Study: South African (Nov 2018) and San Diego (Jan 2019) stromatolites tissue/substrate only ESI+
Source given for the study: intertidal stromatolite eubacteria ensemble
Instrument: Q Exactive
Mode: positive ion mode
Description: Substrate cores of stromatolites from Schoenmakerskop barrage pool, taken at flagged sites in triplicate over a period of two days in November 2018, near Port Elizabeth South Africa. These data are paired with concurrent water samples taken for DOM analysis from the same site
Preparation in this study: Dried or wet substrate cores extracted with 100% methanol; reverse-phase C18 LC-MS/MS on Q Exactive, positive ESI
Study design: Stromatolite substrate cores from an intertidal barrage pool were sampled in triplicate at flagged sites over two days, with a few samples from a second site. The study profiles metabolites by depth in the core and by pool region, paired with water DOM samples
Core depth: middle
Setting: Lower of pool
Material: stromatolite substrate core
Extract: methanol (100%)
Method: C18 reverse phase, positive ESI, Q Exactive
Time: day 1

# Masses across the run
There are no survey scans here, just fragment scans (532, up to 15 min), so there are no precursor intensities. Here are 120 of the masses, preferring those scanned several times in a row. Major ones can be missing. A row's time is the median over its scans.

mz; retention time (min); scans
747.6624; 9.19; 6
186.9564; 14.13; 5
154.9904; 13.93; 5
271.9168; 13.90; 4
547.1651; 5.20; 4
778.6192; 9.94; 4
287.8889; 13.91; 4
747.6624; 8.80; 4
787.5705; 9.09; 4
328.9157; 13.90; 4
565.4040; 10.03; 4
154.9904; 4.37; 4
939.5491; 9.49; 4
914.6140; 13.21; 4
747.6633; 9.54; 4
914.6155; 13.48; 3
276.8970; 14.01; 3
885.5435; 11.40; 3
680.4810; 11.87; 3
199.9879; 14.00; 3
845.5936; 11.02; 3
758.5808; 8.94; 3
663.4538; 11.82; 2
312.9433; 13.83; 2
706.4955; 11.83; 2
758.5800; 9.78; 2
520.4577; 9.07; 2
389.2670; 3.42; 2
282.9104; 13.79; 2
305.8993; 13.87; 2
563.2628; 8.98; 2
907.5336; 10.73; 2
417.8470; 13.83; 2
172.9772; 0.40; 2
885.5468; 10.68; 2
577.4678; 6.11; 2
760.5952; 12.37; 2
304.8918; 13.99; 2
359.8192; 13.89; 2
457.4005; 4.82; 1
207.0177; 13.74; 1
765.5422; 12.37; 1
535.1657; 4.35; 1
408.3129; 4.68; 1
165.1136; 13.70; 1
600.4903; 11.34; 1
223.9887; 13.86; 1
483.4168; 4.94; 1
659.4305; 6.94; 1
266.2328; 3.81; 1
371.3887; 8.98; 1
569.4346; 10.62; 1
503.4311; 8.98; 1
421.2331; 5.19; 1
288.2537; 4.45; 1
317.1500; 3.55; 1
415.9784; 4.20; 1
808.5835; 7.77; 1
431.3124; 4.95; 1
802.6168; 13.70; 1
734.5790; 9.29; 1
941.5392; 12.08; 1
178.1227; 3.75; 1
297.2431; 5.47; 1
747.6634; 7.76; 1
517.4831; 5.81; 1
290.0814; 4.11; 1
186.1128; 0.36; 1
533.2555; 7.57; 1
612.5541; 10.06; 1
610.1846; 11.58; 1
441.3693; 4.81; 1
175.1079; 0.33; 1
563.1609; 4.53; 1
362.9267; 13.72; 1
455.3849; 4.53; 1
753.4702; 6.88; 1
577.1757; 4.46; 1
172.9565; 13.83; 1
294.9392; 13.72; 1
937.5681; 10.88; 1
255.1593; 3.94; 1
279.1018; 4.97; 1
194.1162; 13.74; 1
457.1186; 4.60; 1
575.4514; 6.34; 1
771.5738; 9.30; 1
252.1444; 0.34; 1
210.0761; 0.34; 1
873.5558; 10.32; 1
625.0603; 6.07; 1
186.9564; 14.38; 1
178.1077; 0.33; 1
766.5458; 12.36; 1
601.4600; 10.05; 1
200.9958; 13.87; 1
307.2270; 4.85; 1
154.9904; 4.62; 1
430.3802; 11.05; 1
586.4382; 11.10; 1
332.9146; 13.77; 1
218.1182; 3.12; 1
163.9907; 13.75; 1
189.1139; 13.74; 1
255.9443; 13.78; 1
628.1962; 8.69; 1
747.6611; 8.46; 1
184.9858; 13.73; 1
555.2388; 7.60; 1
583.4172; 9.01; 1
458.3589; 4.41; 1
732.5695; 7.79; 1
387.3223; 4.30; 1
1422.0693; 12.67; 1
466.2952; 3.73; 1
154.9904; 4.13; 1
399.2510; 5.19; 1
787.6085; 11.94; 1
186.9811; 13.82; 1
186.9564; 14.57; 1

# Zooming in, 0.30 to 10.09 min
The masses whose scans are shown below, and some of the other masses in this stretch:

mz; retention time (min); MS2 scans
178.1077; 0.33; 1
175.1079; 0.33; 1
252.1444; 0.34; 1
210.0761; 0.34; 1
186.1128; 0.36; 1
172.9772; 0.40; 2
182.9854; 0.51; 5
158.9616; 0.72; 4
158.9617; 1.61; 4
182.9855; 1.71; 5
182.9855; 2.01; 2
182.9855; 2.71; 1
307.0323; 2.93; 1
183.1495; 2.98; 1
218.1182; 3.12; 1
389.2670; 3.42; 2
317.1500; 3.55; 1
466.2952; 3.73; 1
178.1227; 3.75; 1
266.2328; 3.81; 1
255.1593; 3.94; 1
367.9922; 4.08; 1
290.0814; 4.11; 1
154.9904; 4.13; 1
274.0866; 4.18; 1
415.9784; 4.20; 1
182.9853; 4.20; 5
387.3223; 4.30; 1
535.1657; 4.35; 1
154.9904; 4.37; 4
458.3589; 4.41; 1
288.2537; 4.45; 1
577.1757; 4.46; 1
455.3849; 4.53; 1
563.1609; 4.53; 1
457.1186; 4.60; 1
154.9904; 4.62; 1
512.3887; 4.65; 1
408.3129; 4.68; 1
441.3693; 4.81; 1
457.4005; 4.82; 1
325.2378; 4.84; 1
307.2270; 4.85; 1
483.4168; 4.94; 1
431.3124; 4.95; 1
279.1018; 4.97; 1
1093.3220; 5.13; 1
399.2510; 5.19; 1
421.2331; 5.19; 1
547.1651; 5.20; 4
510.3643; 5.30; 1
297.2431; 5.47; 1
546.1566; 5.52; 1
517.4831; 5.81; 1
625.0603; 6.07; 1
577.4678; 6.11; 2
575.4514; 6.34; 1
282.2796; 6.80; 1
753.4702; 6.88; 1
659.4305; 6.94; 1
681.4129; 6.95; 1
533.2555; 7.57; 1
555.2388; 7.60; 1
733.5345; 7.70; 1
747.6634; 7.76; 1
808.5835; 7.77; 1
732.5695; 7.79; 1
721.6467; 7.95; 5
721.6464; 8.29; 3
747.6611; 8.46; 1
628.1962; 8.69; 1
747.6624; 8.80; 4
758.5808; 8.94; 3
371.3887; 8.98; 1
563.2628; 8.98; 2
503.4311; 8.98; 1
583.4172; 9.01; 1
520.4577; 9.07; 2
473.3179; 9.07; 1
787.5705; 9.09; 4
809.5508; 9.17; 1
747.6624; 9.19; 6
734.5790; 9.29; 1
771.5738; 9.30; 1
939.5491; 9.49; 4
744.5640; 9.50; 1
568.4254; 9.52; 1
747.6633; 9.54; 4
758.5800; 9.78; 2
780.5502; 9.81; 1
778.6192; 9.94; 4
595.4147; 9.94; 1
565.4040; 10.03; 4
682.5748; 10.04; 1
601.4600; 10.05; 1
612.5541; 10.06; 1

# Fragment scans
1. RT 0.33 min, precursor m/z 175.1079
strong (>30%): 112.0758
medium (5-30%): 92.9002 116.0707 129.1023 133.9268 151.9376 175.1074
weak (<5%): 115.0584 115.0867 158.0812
Likely formula C7H14N2O3 ([M+H]+, ion C7H15N2O3+). Estimated probability 0.72.
Peak formulas, by exact mass:
  112.0758: C6H10NO+ loss of CH5NO2
  116.0707: C5H10NO2+ loss of C2H5NO
  129.1023: C6H13N2O+ loss of CH2O2
  175.1074: C7H15N2O3+ precursor

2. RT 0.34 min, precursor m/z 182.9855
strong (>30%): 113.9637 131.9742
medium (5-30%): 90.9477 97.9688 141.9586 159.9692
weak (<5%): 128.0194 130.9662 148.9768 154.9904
Reads as inorganic or metal-containing ion. Estimated probability 0.80.

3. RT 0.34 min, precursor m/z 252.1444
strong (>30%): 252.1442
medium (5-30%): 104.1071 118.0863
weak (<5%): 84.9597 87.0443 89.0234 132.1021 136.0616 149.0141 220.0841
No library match. Tentative formulas, best first: C10H22NO6+, score 0.54. Under C10H22NO6+: peaks explained: 89.0234 C3H5O3+, 87.0443 C4H7O2+.

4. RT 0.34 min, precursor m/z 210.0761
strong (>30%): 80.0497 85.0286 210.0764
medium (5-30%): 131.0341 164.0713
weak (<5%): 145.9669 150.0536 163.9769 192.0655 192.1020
Likely formula C10H12NO4 ([M]+, ion C10H12NO4+). Estimated probability 0.91.
Peak formulas, by exact mass:
  80.0497: C5H6N+
  85.0286: C4H5O2+
  131.0341: C5H7O4+ loss of C5H5N
  164.0713: C9H10NO2+ loss of CH2O2
  192.0655: C10H10NO3+ loss of H2O
  210.0764: C10H12NO4+ precursor
Possible structures for C10H12NO4 [M]+ (probability):
  22% O=C(O)CCC(C(=O)O)[n+]1ccccc1 (in silico)
  78% something else

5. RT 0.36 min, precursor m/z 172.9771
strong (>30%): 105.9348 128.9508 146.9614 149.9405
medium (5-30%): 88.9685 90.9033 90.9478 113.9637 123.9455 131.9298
Reads as inorganic or metal-containing ion. Estimated probability 0.80.

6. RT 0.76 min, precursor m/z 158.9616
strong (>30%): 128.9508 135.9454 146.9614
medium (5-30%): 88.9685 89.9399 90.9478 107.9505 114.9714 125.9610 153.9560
Reads as salt cluster ion. Estimated probability 0.80.

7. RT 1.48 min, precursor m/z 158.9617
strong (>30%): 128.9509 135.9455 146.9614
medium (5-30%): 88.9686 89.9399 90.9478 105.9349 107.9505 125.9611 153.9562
Reads as salt cluster ion. Estimated probability 0.80.

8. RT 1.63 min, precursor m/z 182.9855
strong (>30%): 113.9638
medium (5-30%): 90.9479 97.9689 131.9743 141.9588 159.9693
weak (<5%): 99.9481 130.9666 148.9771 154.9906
Reads as inorganic or metal-containing ion. Estimated probability 0.80.

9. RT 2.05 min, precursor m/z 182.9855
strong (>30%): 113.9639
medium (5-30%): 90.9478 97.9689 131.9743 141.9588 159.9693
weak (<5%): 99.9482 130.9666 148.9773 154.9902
Reads as inorganic or metal-containing ion. Estimated probability 0.80.

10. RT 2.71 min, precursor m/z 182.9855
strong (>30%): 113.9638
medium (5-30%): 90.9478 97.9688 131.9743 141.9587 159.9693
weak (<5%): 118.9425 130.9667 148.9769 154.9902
Reads as inorganic or metal-containing ion. Estimated probability 0.80.

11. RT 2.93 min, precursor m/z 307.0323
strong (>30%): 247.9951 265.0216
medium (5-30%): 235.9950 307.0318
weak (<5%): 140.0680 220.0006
Tentative composition C12H11N4O2S2+. Estimated probability 0.54.
Peak formulas, by exact mass:
  220.0006: C9H6N3S2+ loss of C3H5NO2
  235.9950: C9H6N3OS2+ loss of C3H5NO
  247.9951: C10H6N3OS2+ loss of C2H5NO
  265.0216: C10H9N4OS2+ loss of C2H2O
  307.0318: C12H11N4O2S2+ precursor

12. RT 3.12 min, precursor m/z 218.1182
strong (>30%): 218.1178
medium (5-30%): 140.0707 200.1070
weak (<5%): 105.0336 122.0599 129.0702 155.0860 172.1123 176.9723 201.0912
Likely formula C13H15NO2 ([M+H]+, ion C13H16NO2+). Estimated probability 0.97.
Peak formulas, by exact mass:
  105.0336: C7H5O+
  122.0599: C7H8NO+ loss of C6H8O
  129.0702: C10H9+ loss of C3H7NO2
  140.0707: C7H10NO2+ loss of C6H6
  155.0860: C12H11+ loss of CH5NO2
  172.1123: C12H14N+ loss of CH2O2
  200.1070: C13H14NO+ loss of H2O
  201.0912: C13H13O2+ loss of NH3
  218.1178: C13H16NO2+ precursor
Possible structures for C13H15NO2 [M+H]+ (probability):
  35% 3-benzoylazepan-2-one, O=C1NCCCCC1C(=O)c1ccccc1
  4% 3-phenacylpiperidin-2-one, O=C(CC1CCCNC1=O)c1ccccc1 (in silico)
  61% something else

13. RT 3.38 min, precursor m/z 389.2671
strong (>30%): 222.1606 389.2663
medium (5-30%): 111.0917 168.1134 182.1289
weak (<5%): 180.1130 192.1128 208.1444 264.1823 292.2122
Tentative composition C20H33N6O2+. Estimated probability 0.65.
Peak formulas, by exact mass:
  111.0917: C6H11N2+
  168.1134: C8H14N3O+
  180.1130: C9H14N3O+
  182.1289: C9H16N3O+
  192.1128: C10H14N3O+
  208.1444: C11H18N3O+
  222.1606: C12H20N3O+
  264.1823: C13H22N5O+
  389.2663: C20H33N6O2+ precursor

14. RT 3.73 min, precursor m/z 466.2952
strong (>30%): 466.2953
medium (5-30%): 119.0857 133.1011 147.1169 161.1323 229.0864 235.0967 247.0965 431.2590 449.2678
The ion is C29H40NO4+. Estimated probability 0.99.
Peak formulas, by exact mass:
  119.0857: C9H11+
  133.1011: C10H13+
  147.1169: C11H15+
  161.1323: C12H17+
  229.0864: C14H13O3+
  235.0967: C13H15O4+
  247.0965: C14H15O4+
  431.2590: C29H35O3+ loss of H2O + NH3
  449.2678: C29H37O4+ loss of NH3
  466.2953: C29H40NO4+ precursor

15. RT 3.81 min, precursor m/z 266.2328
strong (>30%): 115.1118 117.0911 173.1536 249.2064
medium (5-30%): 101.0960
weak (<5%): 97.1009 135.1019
Likely Tri(propylene glycol) butyl ether, CCCCOCC(C)OCC(C)OCC(C)O (C13H28O4, [M+NH4]+). Estimated probability 0.71. Likely class: Organooxygen compounds.
Peak formulas, by exact mass:
  97.1009: C7H13+
  101.0960: C6H13O+
  115.1118: C7H15O+ (*C(C)COCCCC)
  117.0911: C6H13O2+ (*CC(C)OCC(C)O)
  173.1536: C10H21O2+ (*C(C)COC(C)COCCCC)
  249.2064: C13H29O4+ loss of NH3
Possible structures for C13H28O4 [M+NH4]+ (probability):
  71% Tri(propylene glycol) butyl ether, CCCCOCC(C)OCC(C)OCC(C)O
  8% 3-[3-(3-butoxypropoxy)propoxy]propan-1-ol, CCCCOCCCOCCCOCCCO
  21% something else

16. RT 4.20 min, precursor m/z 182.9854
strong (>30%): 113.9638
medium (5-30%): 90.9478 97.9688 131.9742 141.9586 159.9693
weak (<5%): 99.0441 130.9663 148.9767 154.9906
Reads as inorganic or metal-containing ion. Estimated probability 0.80.

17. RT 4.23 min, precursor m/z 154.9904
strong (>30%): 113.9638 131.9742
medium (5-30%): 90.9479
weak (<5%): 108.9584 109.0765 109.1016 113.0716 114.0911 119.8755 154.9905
Reads as inorganic or metal-containing ion. Estimated probability 0.80.

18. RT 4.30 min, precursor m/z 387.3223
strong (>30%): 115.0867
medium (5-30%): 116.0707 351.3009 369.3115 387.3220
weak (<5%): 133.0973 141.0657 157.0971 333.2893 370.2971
Tentatively 3-hydroxyhexadecanoyl ornithine, CCCCCCCCCCCCCC(O)CC(=O)NC(CCCN)C(=O)O or a related isomer (C21H42N2O4, [M+H]+). Estimated probability 0.55. Likely class: Carboxylic acids and derivatives.
Peak formulas, by exact mass:
  115.0867: C5H11N2O+
  116.0707: C5H10NO2+
  351.3009: C21H39N2O2+ loss of 2 H2O
  369.3115: C21H41N2O3+ loss of H2O
  387.3220: C21H43N2O4+ precursor

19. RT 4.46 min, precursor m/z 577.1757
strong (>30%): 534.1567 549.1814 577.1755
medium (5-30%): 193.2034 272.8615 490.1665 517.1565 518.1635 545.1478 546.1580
Tentative composition C37H25N2O5+. Another ion of the same compound would help confirm this. Estimated probability 0.70.
Peak formulas, by exact mass:
  517.1565: C35H21N2O3+ loss of C2H4O2
  518.1635: C35H22N2O3+•
  534.1567: C35H22N2O4+•
  545.1478: C36H21N2O4+ loss of CH4O
  546.1580: C36H22N2O4+•
  549.1814: C36H25N2O4+ loss of CO
  577.1755: C37H25N2O5+ precursor

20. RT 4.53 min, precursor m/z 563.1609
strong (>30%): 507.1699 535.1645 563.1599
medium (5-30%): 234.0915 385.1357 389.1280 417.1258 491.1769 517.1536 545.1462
Tentative composition C36H23N2O5+. Estimated probability 0.62.
Peak formulas, by exact mass:
  234.0915: C16H12NO+
  385.1357: C27H17N2O+
  389.1280: C26H17N2O2+
  491.1769: C34H23N2O2+ loss of C2O3
  507.1699: C34H23N2O3+ loss of C2O2
  517.1536: C35H21N2O3+ loss of CH2O2
  535.1645: C35H23N2O4+ loss of CO
  563.1599: C36H23N2O5+ precursor

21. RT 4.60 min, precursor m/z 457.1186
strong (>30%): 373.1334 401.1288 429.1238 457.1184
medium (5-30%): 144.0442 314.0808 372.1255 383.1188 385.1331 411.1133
Likely formula C29H16N2O4 ([M+H]+, ion C29H17N2O4+). Estimated probability 0.81.
Peak formulas, by exact mass:
  144.0442: C9H6NO+
  314.0808: C20H12NO3+
  372.1255: C26H16N2O+•
  373.1334: C26H17N2O+ loss of C3O3
  383.1188: C27H15N2O+ loss of C2H2O3
  385.1331: C27H17N2O+ loss of C2O3
  401.1288: C27H17N2O2+ loss of C2O2
  411.1133: C28H15N2O2+ loss of CH2O2
  429.1238: C28H17N2O3+ loss of CO
  457.1184: C29H17N2O4+ precursor

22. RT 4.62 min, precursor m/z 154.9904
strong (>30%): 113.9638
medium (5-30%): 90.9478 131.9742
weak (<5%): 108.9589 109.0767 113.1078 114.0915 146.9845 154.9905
Reads as inorganic or metal-containing ion. Estimated probability 0.80.

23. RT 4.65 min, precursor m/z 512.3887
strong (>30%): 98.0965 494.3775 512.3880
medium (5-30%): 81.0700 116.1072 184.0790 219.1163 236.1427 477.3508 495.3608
Level 4: C28H53N3O3S | [M+H]+.
Peak formulas, by exact mass:
  81.0700: C6H9+
  98.0965: C6H12N+
  116.1072: C6H14NO+
  184.0790: C9H14NOS+
  477.3508: C28H49N2O2S+ loss of H2O + NH3
  494.3775: C28H52N3O2S+ loss of H2O
  495.3608: C28H51N2O3S+ loss of NH3
  512.3880: C28H54N3O3S+ precursor

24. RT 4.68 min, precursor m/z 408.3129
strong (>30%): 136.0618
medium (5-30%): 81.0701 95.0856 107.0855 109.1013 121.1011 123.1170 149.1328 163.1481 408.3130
Likely formula C25H37N5 ([M+H]+, ion C25H38N5+). Estimated probability 0.87.
Peak formulas, by exact mass:
  81.0701: C6H9+
  95.0856: C7H11+
  107.0855: C8H11+
  109.1013: C8H13+
  121.1011: C9H13+
  123.1170: C9H15+
  136.0618: C5H6N5+
  149.1328: C11H17+
  163.1481: C12H19+
  408.3130: C25H38N5+ precursor
Possible structures for C25H37N5 [M+H]+ (probability):
  7% C=C1CCC2C(C)(C)CCCC2(C)C1CCC(C)=CCn1cnc2ncnc(N)c21 (in silico)
  5% CC(C)=CCCC(C)=CCCC(C)=CCCC(C)=CCn1cnc2ncnc(N)c21
  4% CC(=CCn1cnc2ncnc(N)c21)CCC1(C)C(C)CCC2(C)C(C)=CCCC21 (in silico)
  3% CC(=CCn1cnc2ncnc(N)c21)CCC1(C)C2=CCCC(C)(C)C2CCC1C (in silico)
  81% something else

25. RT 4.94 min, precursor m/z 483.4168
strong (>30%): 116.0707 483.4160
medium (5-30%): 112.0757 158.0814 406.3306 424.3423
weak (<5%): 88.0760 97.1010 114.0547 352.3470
Tentative composition C28H55N2O4+. Estimated probability 0.70. Likely class: Carboxylic acids and derivatives.
Peak formulas, by exact mass:
  88.0760: C4H10NO+
  97.1010: C7H13+
  112.0757: C6H10NO+
  114.0547: C5H8NO2+
  116.0707: C5H10NO2+
  158.0814: C7H12NO3+
  406.3306: C25H44NO3+
  424.3423: C25H46NO4+ loss of C3H9N
  483.4160: C28H55N2O4+ precursor

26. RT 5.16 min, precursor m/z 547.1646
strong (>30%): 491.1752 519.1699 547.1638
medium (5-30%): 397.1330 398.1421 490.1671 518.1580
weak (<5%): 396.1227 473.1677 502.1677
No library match. Tentative formulas, best first: C21H32NaO15+, score 0.10. Losses from the precursor: CO to 519.1699.

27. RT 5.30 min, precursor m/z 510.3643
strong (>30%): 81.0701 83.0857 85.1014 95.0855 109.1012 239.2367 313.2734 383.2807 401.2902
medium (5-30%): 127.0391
Likely formula C25H48O9 ([M+NH4]+, ion C25H52NO9+). Estimated probability 0.91.
Peak formulas, by exact mass:
  81.0701: C6H9+
  83.0857: C6H11+
  85.1014: C6H13+
  95.0855: C7H11+
  109.1012: C8H13+
  127.0391: C6H7O3+
  239.2367: C16H31O+
  313.2734: C19H37O3+
  383.2807: C22H39O5+
  401.2902: C22H41O6+
Possible structures for C25H48O9 [M+NH4]+ (probability):
  14% CCCCCCCCCCCCCCCC(=O)OCC1OC(OCC(O)CO)C(O)C(O)C1O
  3% CCCCCCCCCCCCCCCC(=O)OCC1OC(OC(CO)CO)C(O)C(O)C1O (in silico)
  83% something else

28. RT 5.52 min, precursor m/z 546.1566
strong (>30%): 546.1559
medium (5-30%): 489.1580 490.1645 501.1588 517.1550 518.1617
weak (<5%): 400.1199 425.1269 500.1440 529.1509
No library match. Tentative formulas, best first: C33H24NO7+, score 0.15. Losses from the precursor: CO to 518.1617.

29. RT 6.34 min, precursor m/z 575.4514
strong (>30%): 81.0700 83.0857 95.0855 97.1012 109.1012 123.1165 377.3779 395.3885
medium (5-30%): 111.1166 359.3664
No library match. Tentative formulas, best first: C32H63O8+, score 0.77. Top candidate: [M+H]+ of C32H62O8. Under C32H63O8+: peaks explained: 395.3885 C26H51O2+, 377.3779 C26H49O+, 123.1165 C9H15+, 111.1166 C8H15+, 109.1012 C8H13+, 97.1012 C7H13+, 95.0855 C7H11+, 83.0857 C6H11+, 81.0700 C6H9+. Losses from the precursor: C6H12O6 to 395.3885.

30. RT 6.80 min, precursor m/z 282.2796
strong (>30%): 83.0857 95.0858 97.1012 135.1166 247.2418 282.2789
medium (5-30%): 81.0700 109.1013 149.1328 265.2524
A weak lead: FA 18:1 amide, C18H35NO, [M+H]+. Estimated probability 0.52.
Peak formulas, by exact mass:
  81.0700: C6H9+
  83.0857: C6H11+
  95.0858: C7H11+
  97.1012: C7H13+
  109.1013: C8H13+
  135.1166: C10H15+
  149.1328: C11H17+
  247.2418: C18H31+ loss of H2O + NH3
  265.2524: C18H33O+ loss of NH3
  282.2789: C18H36NO+ precursor

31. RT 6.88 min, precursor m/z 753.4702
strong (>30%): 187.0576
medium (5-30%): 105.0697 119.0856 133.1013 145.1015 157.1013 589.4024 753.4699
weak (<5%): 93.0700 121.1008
Likely formula C46H66O7 ([M+Na]+, ion C46H66NaO7+). Estimated probability 0.71. Likely class: Prenol lipids.
Peak formulas, by exact mass:
  93.0700: C7H9+
  105.0697: C8H9+
  119.0856: C9H11+
  121.1008: C9H13+
  133.1013: C10H13+
  145.1015: C11H13+
  157.1013: C12H13+
  187.0576: C6H12NaO5+
  589.4024: C40H54NaO2+
  753.4699: C46H66NaO7+ precursor
Possible structures for C46H66O7 [M+Na]+ (probability):
  15% Myxoxanthophyll, CC(C=CC=C(C)C=CC=C(C)C=CC(OC1OC(C)C(O)C(O)C1O)C(C)(C)O)=CC=CC=C(C)C=CC=C(C)C=CC1=C(C)CC(O)CC1(C)C
  85% something else

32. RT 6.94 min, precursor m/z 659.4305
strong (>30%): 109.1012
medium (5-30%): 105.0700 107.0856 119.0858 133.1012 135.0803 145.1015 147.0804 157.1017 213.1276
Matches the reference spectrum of Fucoxanthin. Formula C42H58O6, ion [M+H]+, structure CC(=O)OC1CC(C)(C)C(=C=CC(C)=CC=CC(C)=CC=CC=C(C)C=CC=C(C)C(=O)CC23OC2(C)CC(O)CC3(C)C)C(C)(O)C1. (Prenol lipids).
Peak formulas, by exact mass:
  105.0700: C8H9+
  107.0856: C8H11+
  109.1012: C8H13+
  119.0858: C9H11+
  133.1012: C10H13+
  135.0803: C9H11O+
  145.1015: C11H13+
  147.0804: C10H11O+
  157.1017: C12H13+
  213.1276: C15H17O+

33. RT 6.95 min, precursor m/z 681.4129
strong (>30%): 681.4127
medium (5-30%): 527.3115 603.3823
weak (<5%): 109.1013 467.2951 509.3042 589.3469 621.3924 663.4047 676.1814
Comes out with scan 32, and together they fit one molecule, C42H58O6, as [M+H]+ there and [M+Na]+ here. Tentatively Fucoxanthin, CC(=O)OC1CC(C)(C)C(=C=CC(C)=CC=CC(C)=CC=CC=C(C)C=CC=C(C)C(=O)CC23OC2(C)CC(O)CC3(C)C)C(C)(O)C1 (C42H58O6, [M+Na]+). Estimated probability 0.66. Likely class: Prenol lipids.
Peak formulas, by exact mass:
  109.1013: C8H13+
  467.2951: C33H39O2+
  527.3115: C33H44NaO4+
  621.3924: C40H54NaO4+ loss of C2H4O2
  663.4047: C42H56NaO5+ loss of H2O
  681.4127: C42H58NaO6+ precursor
Possible structures for C42H58O6 [M+Na]+ (probability):
  66% Fucoxanthin, CC(=O)OC1CC(C)(C)C(=C=CC(C)=CC=CC(C)=CC=CC=C(C)C=CC=C(C)C(=O)CC23OC2(C)CC(O)CC3(C)C)C(C)(O)C1
  34% something else

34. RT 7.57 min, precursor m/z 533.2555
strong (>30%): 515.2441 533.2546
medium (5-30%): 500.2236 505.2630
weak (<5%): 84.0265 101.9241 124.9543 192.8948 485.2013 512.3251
Likely formula C33H32N4O3 ([M+H]+, ion C33H33N4O3+). Estimated probability 0.78. Likely class: Tetrapyrroles and derivatives.
Peak formulas, by exact mass:
  500.2236: C32H28N4O2+•
  515.2441: C33H31N4O2+ loss of H2O
  533.2546: C33H33N4O3+ precursor

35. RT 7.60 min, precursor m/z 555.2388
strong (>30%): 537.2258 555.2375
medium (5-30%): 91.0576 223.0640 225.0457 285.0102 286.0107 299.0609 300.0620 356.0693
Appears at about the same time as scan 34, and together they fit one molecule, C33H32N4O3, as [M+H]+ there and [M+Na]+ here. The ion is then C33H32N4NaO3+.
Peak formulas, by exact mass:
  223.0640: C14H9NO2+•
  537.2258: C33H30N4NaO2+ loss of H2O
  555.2375: C33H32N4NaO3+ precursor

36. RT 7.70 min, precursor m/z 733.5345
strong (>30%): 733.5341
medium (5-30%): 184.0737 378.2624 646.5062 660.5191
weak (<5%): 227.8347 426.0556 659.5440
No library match. Tentative formulas, best first: C40H74N2NaO8+, score 0.15.

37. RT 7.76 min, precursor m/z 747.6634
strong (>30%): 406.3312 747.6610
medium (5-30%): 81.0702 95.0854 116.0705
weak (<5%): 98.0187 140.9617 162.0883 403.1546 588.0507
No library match. Tentative formulas, best first: C46H87N2O5+, score 0.11. By mass alone: 116.0705 C5H10NO2+, 95.0854 C7H11+, 81.0702 C6H9+.

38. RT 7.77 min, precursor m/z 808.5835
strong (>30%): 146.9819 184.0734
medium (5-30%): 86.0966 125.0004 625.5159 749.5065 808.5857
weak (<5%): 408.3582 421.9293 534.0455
Tentative composition C44H84NNaO8P+. Estimated probability 0.77. Likely class: Glycerophospholipids.
Peak formulas, by exact mass:
  86.0966: C5H12N+
  146.9819: C2H5NaO4P+
  749.5065: C41H75NaO8P+ loss of C3H9N
  808.5857: C44H84NNaO8P+ precursor

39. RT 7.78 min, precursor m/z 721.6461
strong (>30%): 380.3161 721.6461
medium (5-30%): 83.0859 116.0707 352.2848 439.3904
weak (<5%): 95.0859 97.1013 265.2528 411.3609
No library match. Tentative formulas, best first: C44H85N2O5+, score 0.34. By mass alone: 116.0707 C5H10NO2+, 97.1013 C7H13+, 95.0859 C7H11+, 83.0859 C6H11+.

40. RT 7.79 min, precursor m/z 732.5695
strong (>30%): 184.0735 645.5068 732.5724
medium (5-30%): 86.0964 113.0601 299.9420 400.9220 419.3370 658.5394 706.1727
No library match. No formula scored well. By mass alone: 113.0601 C6H9O2+, 86.0964 C5H12N+.

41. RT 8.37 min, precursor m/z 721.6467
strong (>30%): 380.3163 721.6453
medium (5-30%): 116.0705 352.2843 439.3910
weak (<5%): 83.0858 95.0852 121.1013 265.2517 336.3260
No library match. Tentative formulas, best first: C44H85N2O5+, score 0.31. By mass alone: 121.1013 C9H13+, 116.0705 C5H10NO2+, 95.0852 C7H11+, 83.0858 C6H11+.

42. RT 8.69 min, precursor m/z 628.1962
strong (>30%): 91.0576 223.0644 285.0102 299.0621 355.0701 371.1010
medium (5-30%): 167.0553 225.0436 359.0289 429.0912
Reads as siloxane background ion. Estimated probability 0.95.

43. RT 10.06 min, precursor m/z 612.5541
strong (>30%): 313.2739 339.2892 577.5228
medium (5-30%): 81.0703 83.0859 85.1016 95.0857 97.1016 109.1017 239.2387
Level 3: DG 16:0_18:1 | C37H70O5 | [M+NH4]+.
Peak formulas, by exact mass:
  81.0703: C6H9+
  83.0859: C6H11+
  85.1016: C6H13+
  95.0857: C7H11+
  97.1016: C7H13+
  109.1017: C8H13+
  313.2739: C19H37O3+
  339.2892: C21H39O3+

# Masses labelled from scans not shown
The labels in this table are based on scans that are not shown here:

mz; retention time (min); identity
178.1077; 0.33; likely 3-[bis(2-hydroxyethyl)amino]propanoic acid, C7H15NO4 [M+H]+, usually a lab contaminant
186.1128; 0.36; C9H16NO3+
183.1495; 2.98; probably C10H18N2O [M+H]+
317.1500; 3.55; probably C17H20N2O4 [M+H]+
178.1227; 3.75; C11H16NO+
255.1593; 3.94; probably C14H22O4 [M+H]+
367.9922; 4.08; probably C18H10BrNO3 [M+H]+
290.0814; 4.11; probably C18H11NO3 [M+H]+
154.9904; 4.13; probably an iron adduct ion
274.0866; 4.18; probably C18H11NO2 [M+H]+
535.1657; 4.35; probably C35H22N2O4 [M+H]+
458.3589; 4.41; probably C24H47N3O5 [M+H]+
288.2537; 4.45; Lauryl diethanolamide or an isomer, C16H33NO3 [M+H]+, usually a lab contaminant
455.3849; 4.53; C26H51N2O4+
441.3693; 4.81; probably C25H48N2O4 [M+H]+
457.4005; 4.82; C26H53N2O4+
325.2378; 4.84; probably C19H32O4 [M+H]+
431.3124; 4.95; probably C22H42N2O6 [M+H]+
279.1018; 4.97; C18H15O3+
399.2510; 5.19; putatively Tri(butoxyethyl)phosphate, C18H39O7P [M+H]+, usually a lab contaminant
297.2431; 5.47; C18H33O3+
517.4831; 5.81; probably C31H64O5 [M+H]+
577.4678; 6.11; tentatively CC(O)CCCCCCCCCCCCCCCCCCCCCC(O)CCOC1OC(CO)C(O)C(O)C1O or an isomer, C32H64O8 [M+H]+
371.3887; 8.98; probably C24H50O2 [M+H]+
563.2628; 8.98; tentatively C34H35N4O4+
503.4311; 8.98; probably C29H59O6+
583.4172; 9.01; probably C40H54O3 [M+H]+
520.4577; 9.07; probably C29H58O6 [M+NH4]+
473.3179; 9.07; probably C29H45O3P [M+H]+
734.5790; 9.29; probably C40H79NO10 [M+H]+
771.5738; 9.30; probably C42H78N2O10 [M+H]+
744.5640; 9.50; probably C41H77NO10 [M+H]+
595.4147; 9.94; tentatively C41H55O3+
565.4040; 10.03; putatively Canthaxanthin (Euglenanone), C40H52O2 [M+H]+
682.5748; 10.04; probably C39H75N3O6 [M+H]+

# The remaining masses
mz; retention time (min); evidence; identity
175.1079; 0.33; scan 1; probably C7H14N2O3 [M+H]+
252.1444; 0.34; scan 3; unknown
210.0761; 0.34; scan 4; probably C10H12NO4 [M]+
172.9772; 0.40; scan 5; probably an inorganic or metal-containing ion
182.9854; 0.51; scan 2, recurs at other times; probably an inorganic or metal-containing ion (perhaps background, or a peak's tail)
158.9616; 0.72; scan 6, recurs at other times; probably a salt cluster ion (perhaps background, or a peak's tail)
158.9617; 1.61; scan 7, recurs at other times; probably a salt cluster ion (perhaps background, or a peak's tail)
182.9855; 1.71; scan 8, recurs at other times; probably an inorganic or metal-containing ion (perhaps background, or a peak's tail)
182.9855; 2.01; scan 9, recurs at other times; probably an inorganic or metal-containing ion (perhaps background, or a peak's tail)
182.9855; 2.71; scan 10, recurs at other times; probably an inorganic or metal-containing ion (perhaps background, or a peak's tail)
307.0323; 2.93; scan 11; tentatively C12H11N4O2S2+
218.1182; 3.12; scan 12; probably C13H15NO2 [M+H]+
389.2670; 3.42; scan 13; tentatively C20H33N6O2+
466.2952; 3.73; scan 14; C29H40NO4+
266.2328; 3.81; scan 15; likely Tri(propylene glycol) butyl ether, C13H28O4 [M+NH4]+, usually a lab contaminant
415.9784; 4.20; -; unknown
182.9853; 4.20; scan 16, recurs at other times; probably an inorganic or metal-containing ion (perhaps background, or a peak's tail)
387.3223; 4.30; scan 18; tentatively 3-hydroxyhexadecanoyl ornithine or an isomer, C21H42N2O4 [M+H]+
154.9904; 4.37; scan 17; probably an inorganic or metal-containing ion
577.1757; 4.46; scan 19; tentatively C37H25N2O5+
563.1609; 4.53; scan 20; tentatively C36H23N2O5+
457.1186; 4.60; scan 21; probably C29H16N2O4 [M+H]+
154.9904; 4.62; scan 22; probably an inorganic or metal-containing ion
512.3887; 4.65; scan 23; probably C28H53N3O3S [M+H]+
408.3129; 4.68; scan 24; probably C25H37N5 [M+H]+
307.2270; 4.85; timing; probably [M+H-H2O]+ of the molecule that gives 325.2378 (C19H32O4)
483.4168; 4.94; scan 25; tentatively C28H55N2O4+
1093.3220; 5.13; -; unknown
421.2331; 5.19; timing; probably [M+Na]+ of the molecule that gives 399.2510 (putatively Tri(butoxyethyl)phosphate), usually a lab contaminant
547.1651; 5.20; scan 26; unknown
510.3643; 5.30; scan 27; probably C25H48O9 [M+NH4]+
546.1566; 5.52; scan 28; unknown
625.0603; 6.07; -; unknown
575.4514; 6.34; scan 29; unknown
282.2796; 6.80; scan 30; tentatively FA 18:1 amide, C18H35NO [M+H]+, usually a lab contaminant
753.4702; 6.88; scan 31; probably C46H66O7 [M+Na]+
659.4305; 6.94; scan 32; putatively Fucoxanthin, C42H58O6 [M+H]+
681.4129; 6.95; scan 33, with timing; probably [M+Na]+ of the molecule that gives 659.4305 (putatively Fucoxanthin)
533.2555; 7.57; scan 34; probably C33H32N4O3 [M+H]+
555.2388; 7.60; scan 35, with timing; probably [M+Na]+ of the molecule that gives 533.2555 (C33H32N4O3)
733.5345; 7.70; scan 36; unknown
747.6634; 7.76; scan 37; unknown
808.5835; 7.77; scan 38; tentatively C44H84NNaO8P+
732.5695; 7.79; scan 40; unknown
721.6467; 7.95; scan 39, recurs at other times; unknown (perhaps background, or a peak's tail)
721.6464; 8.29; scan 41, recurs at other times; unknown (perhaps background, or a peak's tail)
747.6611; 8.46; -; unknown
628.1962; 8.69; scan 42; probably a siloxane background ion
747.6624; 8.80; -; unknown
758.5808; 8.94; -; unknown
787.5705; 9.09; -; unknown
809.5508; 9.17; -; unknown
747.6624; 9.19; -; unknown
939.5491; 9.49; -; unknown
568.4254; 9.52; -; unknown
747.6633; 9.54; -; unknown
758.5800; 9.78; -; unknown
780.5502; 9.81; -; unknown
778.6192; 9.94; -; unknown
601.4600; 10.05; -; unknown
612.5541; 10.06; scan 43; DG 16:0_18:1, C37H70O5 [M+NH4]+

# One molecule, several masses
- At 4.84 min, 2 masses probably come from one molecule, C19H32O4: 325.2378 [M+H]+ and 307.2270 [M+H-H2O]+.
- At 5.19 min, 2 masses probably come from one molecule, putatively Tri(butoxyethyl)phosphate (C18H39O7P), usually a lab contaminant: 399.2510 [M+H]+ and 421.2331 [M+Na]+.
- At 6.94 min, 2 masses probably come from one molecule, putatively Fucoxanthin (C42H58O6): 659.4305 [M+H]+ and 681.4129 [M+Na]+.
- At 7.57 min, 2 masses probably come from one molecule, C33H32N4O3: 533.2555 [M+H]+ and 555.2388 [M+Na]+.